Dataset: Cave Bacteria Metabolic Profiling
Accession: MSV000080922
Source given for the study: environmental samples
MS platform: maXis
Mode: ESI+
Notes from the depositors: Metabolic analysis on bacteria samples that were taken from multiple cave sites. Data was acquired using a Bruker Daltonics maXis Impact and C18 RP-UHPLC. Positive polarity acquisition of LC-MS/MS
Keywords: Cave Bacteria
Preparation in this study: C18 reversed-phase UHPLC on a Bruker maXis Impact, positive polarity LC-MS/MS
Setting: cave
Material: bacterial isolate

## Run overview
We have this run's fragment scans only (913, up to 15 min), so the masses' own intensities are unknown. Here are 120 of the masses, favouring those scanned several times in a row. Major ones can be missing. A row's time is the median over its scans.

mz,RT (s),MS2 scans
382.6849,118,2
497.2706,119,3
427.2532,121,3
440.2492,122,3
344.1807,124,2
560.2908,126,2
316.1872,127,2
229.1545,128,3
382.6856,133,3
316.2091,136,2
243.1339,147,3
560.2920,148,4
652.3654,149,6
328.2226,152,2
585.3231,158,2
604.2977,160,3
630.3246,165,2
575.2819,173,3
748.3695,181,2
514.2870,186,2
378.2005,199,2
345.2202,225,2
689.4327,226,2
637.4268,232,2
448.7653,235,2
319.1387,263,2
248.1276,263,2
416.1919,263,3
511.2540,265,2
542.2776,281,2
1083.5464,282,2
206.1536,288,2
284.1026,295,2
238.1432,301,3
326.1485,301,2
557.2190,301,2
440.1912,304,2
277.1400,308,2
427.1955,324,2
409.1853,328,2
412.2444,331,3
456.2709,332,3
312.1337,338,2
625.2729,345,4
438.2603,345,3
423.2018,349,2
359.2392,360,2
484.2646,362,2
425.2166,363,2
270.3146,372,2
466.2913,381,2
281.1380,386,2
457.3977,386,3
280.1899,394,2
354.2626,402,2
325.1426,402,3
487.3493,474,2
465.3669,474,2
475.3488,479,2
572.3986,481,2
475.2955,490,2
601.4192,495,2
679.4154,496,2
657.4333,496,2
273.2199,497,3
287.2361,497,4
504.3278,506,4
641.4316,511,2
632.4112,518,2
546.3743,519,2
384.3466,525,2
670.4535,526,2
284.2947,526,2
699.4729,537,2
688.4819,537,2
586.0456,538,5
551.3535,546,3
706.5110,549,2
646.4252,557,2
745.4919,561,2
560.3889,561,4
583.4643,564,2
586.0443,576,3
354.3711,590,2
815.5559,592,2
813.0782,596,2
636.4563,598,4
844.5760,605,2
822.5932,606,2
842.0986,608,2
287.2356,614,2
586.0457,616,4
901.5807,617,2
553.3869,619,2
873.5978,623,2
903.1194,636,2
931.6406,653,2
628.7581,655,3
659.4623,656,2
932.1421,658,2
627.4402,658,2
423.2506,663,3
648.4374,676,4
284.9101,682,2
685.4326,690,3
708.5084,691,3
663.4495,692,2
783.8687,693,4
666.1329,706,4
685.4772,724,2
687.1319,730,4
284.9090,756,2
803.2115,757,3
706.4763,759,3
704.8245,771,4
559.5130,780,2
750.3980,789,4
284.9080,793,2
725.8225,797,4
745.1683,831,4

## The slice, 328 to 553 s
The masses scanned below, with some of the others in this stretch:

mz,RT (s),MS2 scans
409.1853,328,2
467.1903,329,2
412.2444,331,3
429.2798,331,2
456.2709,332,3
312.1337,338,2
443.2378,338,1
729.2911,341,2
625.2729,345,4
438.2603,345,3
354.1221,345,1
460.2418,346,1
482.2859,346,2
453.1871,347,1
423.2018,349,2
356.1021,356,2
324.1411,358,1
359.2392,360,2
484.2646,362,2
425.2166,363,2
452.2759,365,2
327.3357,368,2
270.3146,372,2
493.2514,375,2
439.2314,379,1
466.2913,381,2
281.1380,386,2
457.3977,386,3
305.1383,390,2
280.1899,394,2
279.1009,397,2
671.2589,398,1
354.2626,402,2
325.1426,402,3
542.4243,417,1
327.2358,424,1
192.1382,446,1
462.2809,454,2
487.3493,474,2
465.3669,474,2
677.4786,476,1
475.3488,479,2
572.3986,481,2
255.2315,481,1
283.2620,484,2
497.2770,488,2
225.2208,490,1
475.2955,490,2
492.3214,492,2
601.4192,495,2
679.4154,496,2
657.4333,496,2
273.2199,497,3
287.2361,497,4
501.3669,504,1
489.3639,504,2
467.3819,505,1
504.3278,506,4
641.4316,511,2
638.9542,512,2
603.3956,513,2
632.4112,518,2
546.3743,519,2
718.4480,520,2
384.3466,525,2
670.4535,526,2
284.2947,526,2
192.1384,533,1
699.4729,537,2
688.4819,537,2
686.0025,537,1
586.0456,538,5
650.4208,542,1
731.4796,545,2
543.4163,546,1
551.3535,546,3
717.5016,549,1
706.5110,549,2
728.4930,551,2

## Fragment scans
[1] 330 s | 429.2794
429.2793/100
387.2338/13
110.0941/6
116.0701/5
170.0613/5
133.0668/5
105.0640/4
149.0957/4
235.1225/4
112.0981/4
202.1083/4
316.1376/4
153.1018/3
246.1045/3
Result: Losses from the precursor: C3H6 to 387.2338. Small ions: 116.0701 C5H10NO2+.

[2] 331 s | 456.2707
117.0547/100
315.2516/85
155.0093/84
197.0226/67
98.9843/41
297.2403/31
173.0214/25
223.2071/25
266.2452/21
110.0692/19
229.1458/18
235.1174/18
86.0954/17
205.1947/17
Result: Tentatively the lipid LPE 15:0;O (C20H42NO8P, [M+H]+). This scan alone may not settle the call.
Annotated peaks: 315.2516 = C18H35O4+ loss of C2H8NO4P | 297.2403 = C18H33O3+ | 266.2452 = C17H32NO+ | 223.2071 = C15H27O+ | 205.1947 = C15H25+ | 155.0093 = C3H8O5P+ | 117.0547 = C5H9O3+ | 98.9843 = H4O4P+ | 86.0954 = C5H12N+

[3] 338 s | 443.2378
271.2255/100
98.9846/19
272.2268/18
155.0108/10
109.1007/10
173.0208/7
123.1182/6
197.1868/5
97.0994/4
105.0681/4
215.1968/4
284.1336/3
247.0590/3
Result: Likely the lipid LPG 13:0 (C19H39O9P, [M+H]+).
Annotated peaks: 271.2255 = C16H31O3+ loss of C3H9O6P | 173.0208 = C3H10O6P+ | 155.0108 = C3H8O5P+ | 123.1182 = C9H15+ | 109.1007 = C8H13+ | 105.0681 = C8H9+ | 98.9846 = H4O4P+ | 97.0994 = C7H13+

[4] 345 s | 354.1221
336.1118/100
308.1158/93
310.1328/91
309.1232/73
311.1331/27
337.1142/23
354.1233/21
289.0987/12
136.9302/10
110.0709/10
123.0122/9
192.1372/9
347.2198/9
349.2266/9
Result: Ion formula probably C22H16N3O2+. This scan alone may not settle the call.
Annotated peaks: 354.1233 = C22H16N3O2+ precursor | 336.1118 = C22H14N3O+ loss of H2O | 310.1328 = C21H16N3+ loss of CO2 | 308.1158 = C21H14N3+ loss of CH2O2 | 289.0987 = C18H13N2O2+ loss of C4H3N
Structure candidates for C22H15N3O2 [M+H]+, most likely first: 4-(2,6-dipyridin-2-yl-4-pyridinyl)benzoic acid, O=C(O)c1ccc(-c2cc(-c3ccccn3)nc(-c3ccccn3)c2)cc1 (0.24) | 2-(2,6-dipyridin-4-yl-4-pyridinyl)benzoic acid, O=C(O)c1ccccc1-c1cc(-c2ccncc2)nc(-c2ccncc2)c1 (0.04) | 4-(2,6-dipyridin-3-yl-4-pyridinyl)benzoic acid, O=C(O)c1ccc(-c2cc(-c3cccnc3)nc(-c3cccnc3)c2)cc1 (0.03) | not listed (0.69)

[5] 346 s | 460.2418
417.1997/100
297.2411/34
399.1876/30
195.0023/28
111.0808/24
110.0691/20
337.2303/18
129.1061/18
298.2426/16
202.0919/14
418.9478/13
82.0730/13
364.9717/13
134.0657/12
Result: Likely the lipid LPE 15:1 (C20H40NO7P, [M+Na]+).
Annotated peaks: 417.1997 = C18H35NaO7P+ loss of C2H5N | 399.1876 = C18H33NaO6P+ loss of C2H7NO | 195.0023 = C3H9NaO6P+ | 111.0808 = C7H11O+

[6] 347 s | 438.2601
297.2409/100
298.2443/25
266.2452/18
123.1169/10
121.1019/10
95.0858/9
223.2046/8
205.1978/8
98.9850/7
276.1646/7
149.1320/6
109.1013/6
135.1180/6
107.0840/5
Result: Elutes with scan 5, and the two masses fit one molecule, C20H40NO7P, as [M+Na]+ there and [M+H]+ here. Fragments are those of a lysophosphatidylethanolamine. Mass fits LPE 15:1, C20H40NO7P, as [M+H]+. The chain is known only by its carbons and double bonds.
Annotated peaks: 297.2409 = C18H33O3+ loss of C2H8NO4P | 266.2452 = C17H32NO+ loss of C3H9O6P | 223.2046 = C15H27O+ | 149.1320 = C11H17+ | 135.1180 = C10H15+ | 123.1169 = C9H15+ | 121.1019 = C9H13+ | 109.1013 = C8H13+ | 107.0840 = C8H11+ | 98.9850 = H4O4P+ | 95.0858 = C7H11+

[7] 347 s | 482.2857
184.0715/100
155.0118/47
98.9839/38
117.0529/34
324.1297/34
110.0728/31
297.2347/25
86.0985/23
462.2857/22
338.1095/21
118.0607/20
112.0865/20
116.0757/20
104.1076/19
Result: Ion formula C22H45NO8P+; adduct and structure open. Likely class: Glycerophospholipids. This scan alone may not settle the call.
Annotated peaks: 184.0715 = C5H15NO4P+ | 117.0529 = C5H9O3+ | 104.1076 = C5H14NO+ | 98.9839 = H4O4P+

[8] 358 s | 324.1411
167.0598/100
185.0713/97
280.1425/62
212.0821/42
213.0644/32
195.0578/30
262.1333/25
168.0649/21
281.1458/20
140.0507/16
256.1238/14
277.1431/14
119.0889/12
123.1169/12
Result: Ion formula probably C14H23NNaO6+. The call may need more than this one scan. Some main peaks are unassigned, so the spectrum may be mixed.

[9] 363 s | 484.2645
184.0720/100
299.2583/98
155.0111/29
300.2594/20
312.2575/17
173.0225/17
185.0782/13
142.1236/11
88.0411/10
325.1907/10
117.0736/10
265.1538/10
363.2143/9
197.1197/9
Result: Tentatively the lipid LPS 15:0 (C21H42NO9P, [M+H]+). This scan alone may not settle the call.
Annotated peaks: 325.1907 = C18H30O3P+ | 299.2583 = C18H35O3+ loss of C3H8NO6P | 265.1538 = C12H26O4P+ | 184.0720 = C5H15NO4P+ | 142.1236 = C8H16NO+ | 88.0411 = C3H6NO2+

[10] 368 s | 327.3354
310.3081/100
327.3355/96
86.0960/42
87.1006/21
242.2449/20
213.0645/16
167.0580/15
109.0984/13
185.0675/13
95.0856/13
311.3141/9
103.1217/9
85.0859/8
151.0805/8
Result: C20H43N2O+; most likely C20H42N2O as [M+H]+. No structure assigned.
Annotated peaks: 327.3355 = C20H43N2O+ precursor | 310.3081 = C20H40NO+ loss of NH3 | 103.1217 = C5H15N2+ | 95.0856 = C7H11+ | 86.0960 = C5H12N+
Structure candidates for C20H42N2O [M+H]+, most likely first: N-(2-aminoethyl)octadecanamide, CCCCCCCCCCCCCCCCCC(=O)NCCN (0.06) | not listed (0.94)

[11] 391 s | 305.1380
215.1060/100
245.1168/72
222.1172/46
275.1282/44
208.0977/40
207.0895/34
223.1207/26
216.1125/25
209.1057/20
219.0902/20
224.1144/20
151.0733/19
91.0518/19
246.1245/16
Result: Losses from the precursor: CH2O to 275.1282, C2H4O2 to 245.1168.

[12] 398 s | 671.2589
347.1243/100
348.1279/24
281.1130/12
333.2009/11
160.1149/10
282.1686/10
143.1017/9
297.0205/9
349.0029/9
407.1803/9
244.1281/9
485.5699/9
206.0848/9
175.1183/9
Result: C40H40NaO8+; most likely C20H20O4 as [2M+Na]+. No structure assigned. Another ion of the same compound would help confirm this.
Annotated peaks: 281.1130 = C16H18NaO3+

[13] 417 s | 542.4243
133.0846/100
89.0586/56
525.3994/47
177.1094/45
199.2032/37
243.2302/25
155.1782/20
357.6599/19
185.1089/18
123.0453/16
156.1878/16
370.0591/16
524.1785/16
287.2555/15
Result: Ion formula probably C27H60NO9+.

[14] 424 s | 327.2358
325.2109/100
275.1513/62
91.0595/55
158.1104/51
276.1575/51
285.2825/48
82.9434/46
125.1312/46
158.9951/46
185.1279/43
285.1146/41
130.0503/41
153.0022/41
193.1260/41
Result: Ion formula probably C22H31O2+. This scan alone may not settle the call.

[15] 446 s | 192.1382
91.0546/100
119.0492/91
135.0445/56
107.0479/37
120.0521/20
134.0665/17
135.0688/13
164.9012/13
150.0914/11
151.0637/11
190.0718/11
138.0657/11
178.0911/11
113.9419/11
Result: [M+H]+ of C12H17NO, probably DEET, CCN(CC)C(=O)c1cccc(C)c1. Likely class: Benzene and substituted derivatives. This scan alone may not settle the call.
Annotated peaks: 150.0914 = C9H12NO+ loss of C3H6 | 119.0492 = C8H7O+ (*C(=O)c1cccc(C)c1) | 107.0479 = C7H7O+ loss of C5H11N | 91.0546 = C7H7+ (*c1cccc(C)c1)
Structure candidates for C12H17NO [M+H]+, most likely first: DEET, CCN(CC)C(=O)c1cccc(C)c1 (0.79) | N,N-diethyl-2-methylbenzamide, CCN(CC)C(=O)c1ccccc1C (0.03) | not listed (0.18)

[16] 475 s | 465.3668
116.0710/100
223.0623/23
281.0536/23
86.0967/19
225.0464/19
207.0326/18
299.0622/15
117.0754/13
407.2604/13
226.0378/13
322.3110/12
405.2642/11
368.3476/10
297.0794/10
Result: Small ions: 116.0710 C5H10NO2+, 86.0967 C5H12N+.

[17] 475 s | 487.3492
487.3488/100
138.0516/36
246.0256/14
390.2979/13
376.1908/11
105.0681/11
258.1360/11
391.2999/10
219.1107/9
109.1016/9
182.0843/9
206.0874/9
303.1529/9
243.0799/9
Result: C27H48N2NaO4+; most likely C27H48N2O4 as [M+Na]+. No structure assigned. This scan alone may not settle the call.
Annotated peaks: 487.3488 = C27H48N2NaO4+ precursor | 138.0516 = C5H9NNaO2+ | 109.1016 = C8H13+

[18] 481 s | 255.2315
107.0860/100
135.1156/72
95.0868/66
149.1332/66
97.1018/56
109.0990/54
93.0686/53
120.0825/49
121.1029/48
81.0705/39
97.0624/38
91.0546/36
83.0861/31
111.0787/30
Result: Small ions: 97.1018 C7H13+, 95.0868 C7H11+, 83.0861 C6H11+, 81.0705 C6H9+.

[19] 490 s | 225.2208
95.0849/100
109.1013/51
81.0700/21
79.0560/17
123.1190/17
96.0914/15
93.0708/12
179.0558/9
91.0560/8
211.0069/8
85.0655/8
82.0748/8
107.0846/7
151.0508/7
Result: Ion formula probably C15H29O+.
Annotated peaks: 109.1013 = C8H13+ loss of C7H16O | 107.0846 = C8H11+ | 95.0849 = C7H11+ loss of C8H18O | 93.0708 = C7H9+ | 85.0655 = C5H9O+ loss of C10H20 | 81.0700 = C6H9+ loss of C9H20O | 79.0560 = C6H7+

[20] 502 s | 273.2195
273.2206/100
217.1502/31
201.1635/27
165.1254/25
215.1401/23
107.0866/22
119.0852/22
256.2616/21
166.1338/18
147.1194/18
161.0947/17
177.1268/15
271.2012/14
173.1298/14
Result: Ion formula probably C19H29O+. This scan alone may not settle the call.

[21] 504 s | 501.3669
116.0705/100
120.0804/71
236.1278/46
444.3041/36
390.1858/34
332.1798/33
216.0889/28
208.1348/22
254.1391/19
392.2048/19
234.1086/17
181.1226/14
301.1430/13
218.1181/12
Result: Small ions: 116.0705 C5H10NO2+.

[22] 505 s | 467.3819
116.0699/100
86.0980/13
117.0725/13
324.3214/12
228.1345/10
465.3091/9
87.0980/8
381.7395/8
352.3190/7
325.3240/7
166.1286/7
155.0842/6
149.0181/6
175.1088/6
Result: Small ions: 116.0699 C5H10NO2+, 86.0980 C5H12N+.

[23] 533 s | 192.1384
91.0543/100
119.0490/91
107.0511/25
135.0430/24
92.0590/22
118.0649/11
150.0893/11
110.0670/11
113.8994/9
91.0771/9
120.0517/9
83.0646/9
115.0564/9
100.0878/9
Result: [M+H]+ of C12H17NO, probably DEET, CCN(CC)C(=O)c1cccc(C)c1. This scan alone may not settle the call.
Annotated peaks: 119.0490 = C8H7O+ (*C(=O)c1cccc(C)c1) | 118.0649 = C8H8N+ loss of C4H10O | 107.0511 = C7H7O+ loss of C5H11N | 91.0543 = C7H7+ (*c1cccc(C)c1)
Structure candidates for C12H17NO [M+H]+, most likely first: DEET, CCN(CC)C(=O)c1cccc(C)c1 (0.79) | N,N-diethyl-2-methylbenzamide, CCN(CC)C(=O)c1ccccc1C (0.03) | not listed (0.18)

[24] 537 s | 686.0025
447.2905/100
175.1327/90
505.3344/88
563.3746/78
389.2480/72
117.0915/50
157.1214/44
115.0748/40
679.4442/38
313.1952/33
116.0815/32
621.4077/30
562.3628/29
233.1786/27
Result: No confident match or formula.

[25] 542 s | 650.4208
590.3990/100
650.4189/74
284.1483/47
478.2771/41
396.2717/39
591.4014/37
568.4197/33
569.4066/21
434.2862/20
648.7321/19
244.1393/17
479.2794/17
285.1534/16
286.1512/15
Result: C34H61NNaO9+; most likely C34H61NO9 as [M+Na]+. No structure assigned. This scan alone may not settle the call.
Annotated peaks: 650.4189 = C34H61NNaO9+ precursor | 590.3990 = C32H57NNaO7+ loss of C2H4O2 | 478.2771 = C24H41NNaO7+ loss of C10H20O2

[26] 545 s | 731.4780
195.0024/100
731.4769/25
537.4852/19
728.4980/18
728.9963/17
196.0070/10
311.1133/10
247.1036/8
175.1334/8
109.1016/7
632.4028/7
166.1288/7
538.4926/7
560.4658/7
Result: Ion formula probably C37H73NaO10P+.
Annotated peaks: 731.4769 = C37H73NaO10P+ precursor | 195.0024 = C3H9NaO6P+ | 175.1334 = C9H19O3+ | 109.1016 = C8H13+

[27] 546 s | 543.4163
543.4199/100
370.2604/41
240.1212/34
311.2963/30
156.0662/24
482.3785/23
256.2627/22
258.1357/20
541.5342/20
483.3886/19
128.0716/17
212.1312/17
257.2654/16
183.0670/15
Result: Tentative formulas, best first: C33H55N2O4+ 0.14.

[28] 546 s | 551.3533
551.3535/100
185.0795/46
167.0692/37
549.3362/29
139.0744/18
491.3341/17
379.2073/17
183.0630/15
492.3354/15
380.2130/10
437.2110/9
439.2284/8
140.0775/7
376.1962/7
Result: C29H52NaO8+; most likely C29H52O8 as [M+Na]+. No structure assigned.
Annotated peaks: 551.3535 = C29H52NaO8+ precursor | 491.3341 = C27H48NaO6+ loss of C2H4O2 | 439.2284 = C21H36NaO8+ loss of C8H16 | 437.2110 = C21H34NaO8+ loss of C8H18 | 379.2073 = C19H32NaO6+ loss of C10H20O2 | 183.0630 = C7H12NaO4+

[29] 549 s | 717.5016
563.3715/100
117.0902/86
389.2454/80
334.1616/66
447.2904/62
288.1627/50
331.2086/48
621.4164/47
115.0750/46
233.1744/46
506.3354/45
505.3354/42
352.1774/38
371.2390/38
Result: Ion formula probably C39H74O9P+. This scan alone may not settle the call.
Annotated peaks: 621.4164 = C32H62O9P+ loss of C7H12 | 563.3715 = C29H56O8P+ loss of C10H18O | 233.1744 = C12H25O4+ | 117.0902 = C6H13O2+ | 115.0750 = C6H11O2+
Structure candidates for C39H73O9P [M+H]+, most likely first: CCCCCCC=CCCCCCCCCCC(=O)OC(COC(=O)CCCCCCCC=CCCCCCC)COP(=O)(O)OCCO (0.13) | Phosphatidyl ethanol, CCCCCCC=CCCCCCCCC(=O)OC(COC(=O)CCCCCCCC=CCCCCCCCC)COP(=O)(O)OCCO (0.08) | not listed (0.79)

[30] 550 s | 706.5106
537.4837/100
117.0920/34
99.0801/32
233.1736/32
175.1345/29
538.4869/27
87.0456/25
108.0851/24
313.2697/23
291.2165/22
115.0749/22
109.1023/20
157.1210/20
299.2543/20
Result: Small ions: 109.1023 C8H13+, 87.0456 C4H7O2+.

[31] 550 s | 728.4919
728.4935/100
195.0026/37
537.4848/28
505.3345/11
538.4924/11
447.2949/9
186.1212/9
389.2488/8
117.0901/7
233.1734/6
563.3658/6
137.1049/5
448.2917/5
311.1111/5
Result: Unknown.

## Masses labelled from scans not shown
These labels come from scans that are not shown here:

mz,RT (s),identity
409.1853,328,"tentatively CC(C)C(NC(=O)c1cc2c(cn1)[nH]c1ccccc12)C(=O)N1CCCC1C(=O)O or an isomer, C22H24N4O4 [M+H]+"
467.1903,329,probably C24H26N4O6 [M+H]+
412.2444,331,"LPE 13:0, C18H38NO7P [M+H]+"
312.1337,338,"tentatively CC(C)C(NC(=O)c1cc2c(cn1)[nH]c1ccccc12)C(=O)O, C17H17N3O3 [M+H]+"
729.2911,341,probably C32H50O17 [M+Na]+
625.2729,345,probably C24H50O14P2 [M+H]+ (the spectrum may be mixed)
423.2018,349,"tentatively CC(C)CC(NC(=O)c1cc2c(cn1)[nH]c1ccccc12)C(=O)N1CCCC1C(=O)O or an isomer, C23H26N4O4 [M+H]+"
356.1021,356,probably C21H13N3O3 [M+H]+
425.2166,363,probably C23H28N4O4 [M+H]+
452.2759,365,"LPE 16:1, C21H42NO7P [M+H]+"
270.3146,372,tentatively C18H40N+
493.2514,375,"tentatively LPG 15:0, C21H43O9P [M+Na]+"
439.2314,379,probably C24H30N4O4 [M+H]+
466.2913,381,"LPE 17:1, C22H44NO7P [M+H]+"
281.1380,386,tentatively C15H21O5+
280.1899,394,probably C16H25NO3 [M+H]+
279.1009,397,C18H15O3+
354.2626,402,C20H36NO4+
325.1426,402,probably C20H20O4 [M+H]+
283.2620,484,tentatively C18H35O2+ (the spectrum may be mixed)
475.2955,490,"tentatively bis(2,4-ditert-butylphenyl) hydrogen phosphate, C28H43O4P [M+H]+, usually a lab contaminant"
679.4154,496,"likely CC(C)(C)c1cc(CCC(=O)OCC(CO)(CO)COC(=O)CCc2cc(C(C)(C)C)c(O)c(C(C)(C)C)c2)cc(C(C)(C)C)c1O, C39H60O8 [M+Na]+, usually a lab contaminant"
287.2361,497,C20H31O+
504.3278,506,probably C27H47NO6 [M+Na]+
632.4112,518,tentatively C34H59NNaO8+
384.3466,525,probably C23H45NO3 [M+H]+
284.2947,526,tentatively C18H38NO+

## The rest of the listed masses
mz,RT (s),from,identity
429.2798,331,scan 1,unknown
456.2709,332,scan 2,"tentatively LPE 15:0;O, C20H42NO8P [M+H]+"
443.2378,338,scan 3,"likely LPG 13:0, C19H39O9P [M+H]+, often an added standard"
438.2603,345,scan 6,"LPE 15:1, C20H40NO7P [M+H]+"
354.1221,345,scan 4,tentatively C22H16N3O2+
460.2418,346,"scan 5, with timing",probably [M+Na]+ of the molecule that gives 438.2603 (LPE 15:1)
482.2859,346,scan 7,probably C22H45NO8P+
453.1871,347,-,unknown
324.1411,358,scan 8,tentatively C14H23NNaO6+ (the spectrum may be mixed)
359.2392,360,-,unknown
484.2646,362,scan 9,"tentatively LPS 15:0, C21H42NO9P [M+H]+"
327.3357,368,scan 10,probably C20H42N2O [M+H]+
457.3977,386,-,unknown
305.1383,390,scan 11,unknown
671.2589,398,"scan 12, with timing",probably [2M+Na]+ of the molecule that gives 325.1426 (C20H20O4)
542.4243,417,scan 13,tentatively C27H60NO9+
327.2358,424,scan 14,tentatively C22H31O2+
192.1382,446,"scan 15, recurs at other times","likely DEET, C12H17NO [M+H]+ (perhaps background, or a peak's tail)"
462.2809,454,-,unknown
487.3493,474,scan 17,probably C27H48N2O4 [M+Na]+
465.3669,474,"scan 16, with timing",probably [M+H]+ of the molecule that gives 487.3493 (C27H48N2O4)
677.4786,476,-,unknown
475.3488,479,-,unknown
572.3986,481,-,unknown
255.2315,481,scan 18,unknown
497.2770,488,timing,"probably [M+Na]+ of the molecule that gives 475.2955 (C28H43O4P), usually a lab contaminant"
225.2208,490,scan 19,tentatively C15H29O+
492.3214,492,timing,"probably [M+NH4]+ of the molecule that gives 475.2955 (C28H43O4P), usually a lab contaminant"
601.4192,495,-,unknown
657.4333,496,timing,"probably [M+H]+ of the molecule that gives 679.4154 (C39H60O8), usually a lab contaminant"
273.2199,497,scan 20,tentatively C19H29O+
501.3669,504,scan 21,unknown
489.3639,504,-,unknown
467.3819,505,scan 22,unknown
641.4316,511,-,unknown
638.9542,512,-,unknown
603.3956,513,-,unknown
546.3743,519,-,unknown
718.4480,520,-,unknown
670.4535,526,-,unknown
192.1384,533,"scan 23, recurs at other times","likely DEET, C12H17NO [M+H]+ (perhaps background, or a peak's tail)"
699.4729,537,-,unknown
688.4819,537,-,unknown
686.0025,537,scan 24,unknown
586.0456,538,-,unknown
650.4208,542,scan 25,probably C34H61NO9 [M+Na]+
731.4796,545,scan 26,tentatively C37H73NaO10P+
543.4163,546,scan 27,unknown
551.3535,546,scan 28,probably C29H52O8 [M+Na]+
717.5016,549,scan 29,tentatively C39H74O9P+
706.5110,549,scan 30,unknown
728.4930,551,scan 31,unknown

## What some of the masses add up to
- At 345 s, 2 masses probably come from one molecule, LPE 15:1 (C20H40NO7P): 438.2603 [M+H]+ and 460.2418 [M+Na]+.
- At 402 s, 2 masses probably come from one molecule, C20H20O4: 325.1426 [M+H]+ and 671.2589 [2M+Na]+.
- At 474 s, 2 masses probably come from one molecule, C27H48N2O4: 487.3493 [M+Na]+ and 465.3669 [M+H]+.
- At 490 s, 3 masses probably come from one molecule, tentatively bis(2,4-ditert-butylphenyl) hydrogen phosphate (C28H43O4P), usually a lab contaminant: 475.2955 [M+H]+, 497.2770 [M+Na]+ and 492.3214 [M+NH4]+.
- At 496 s, 2 masses probably come from one molecule, likely CC(C)(C)c1cc(CCC(=O)OCC(CO)(CO)COC(=O)CCc2cc(C(C)(C)C)c(O)c(C(C)(C)C)c2)cc(C(C)(C)C)c1O (C39H60O8), usually a lab contaminant: 679.4154 [M+Na]+ and 657.4333 [M+H]+.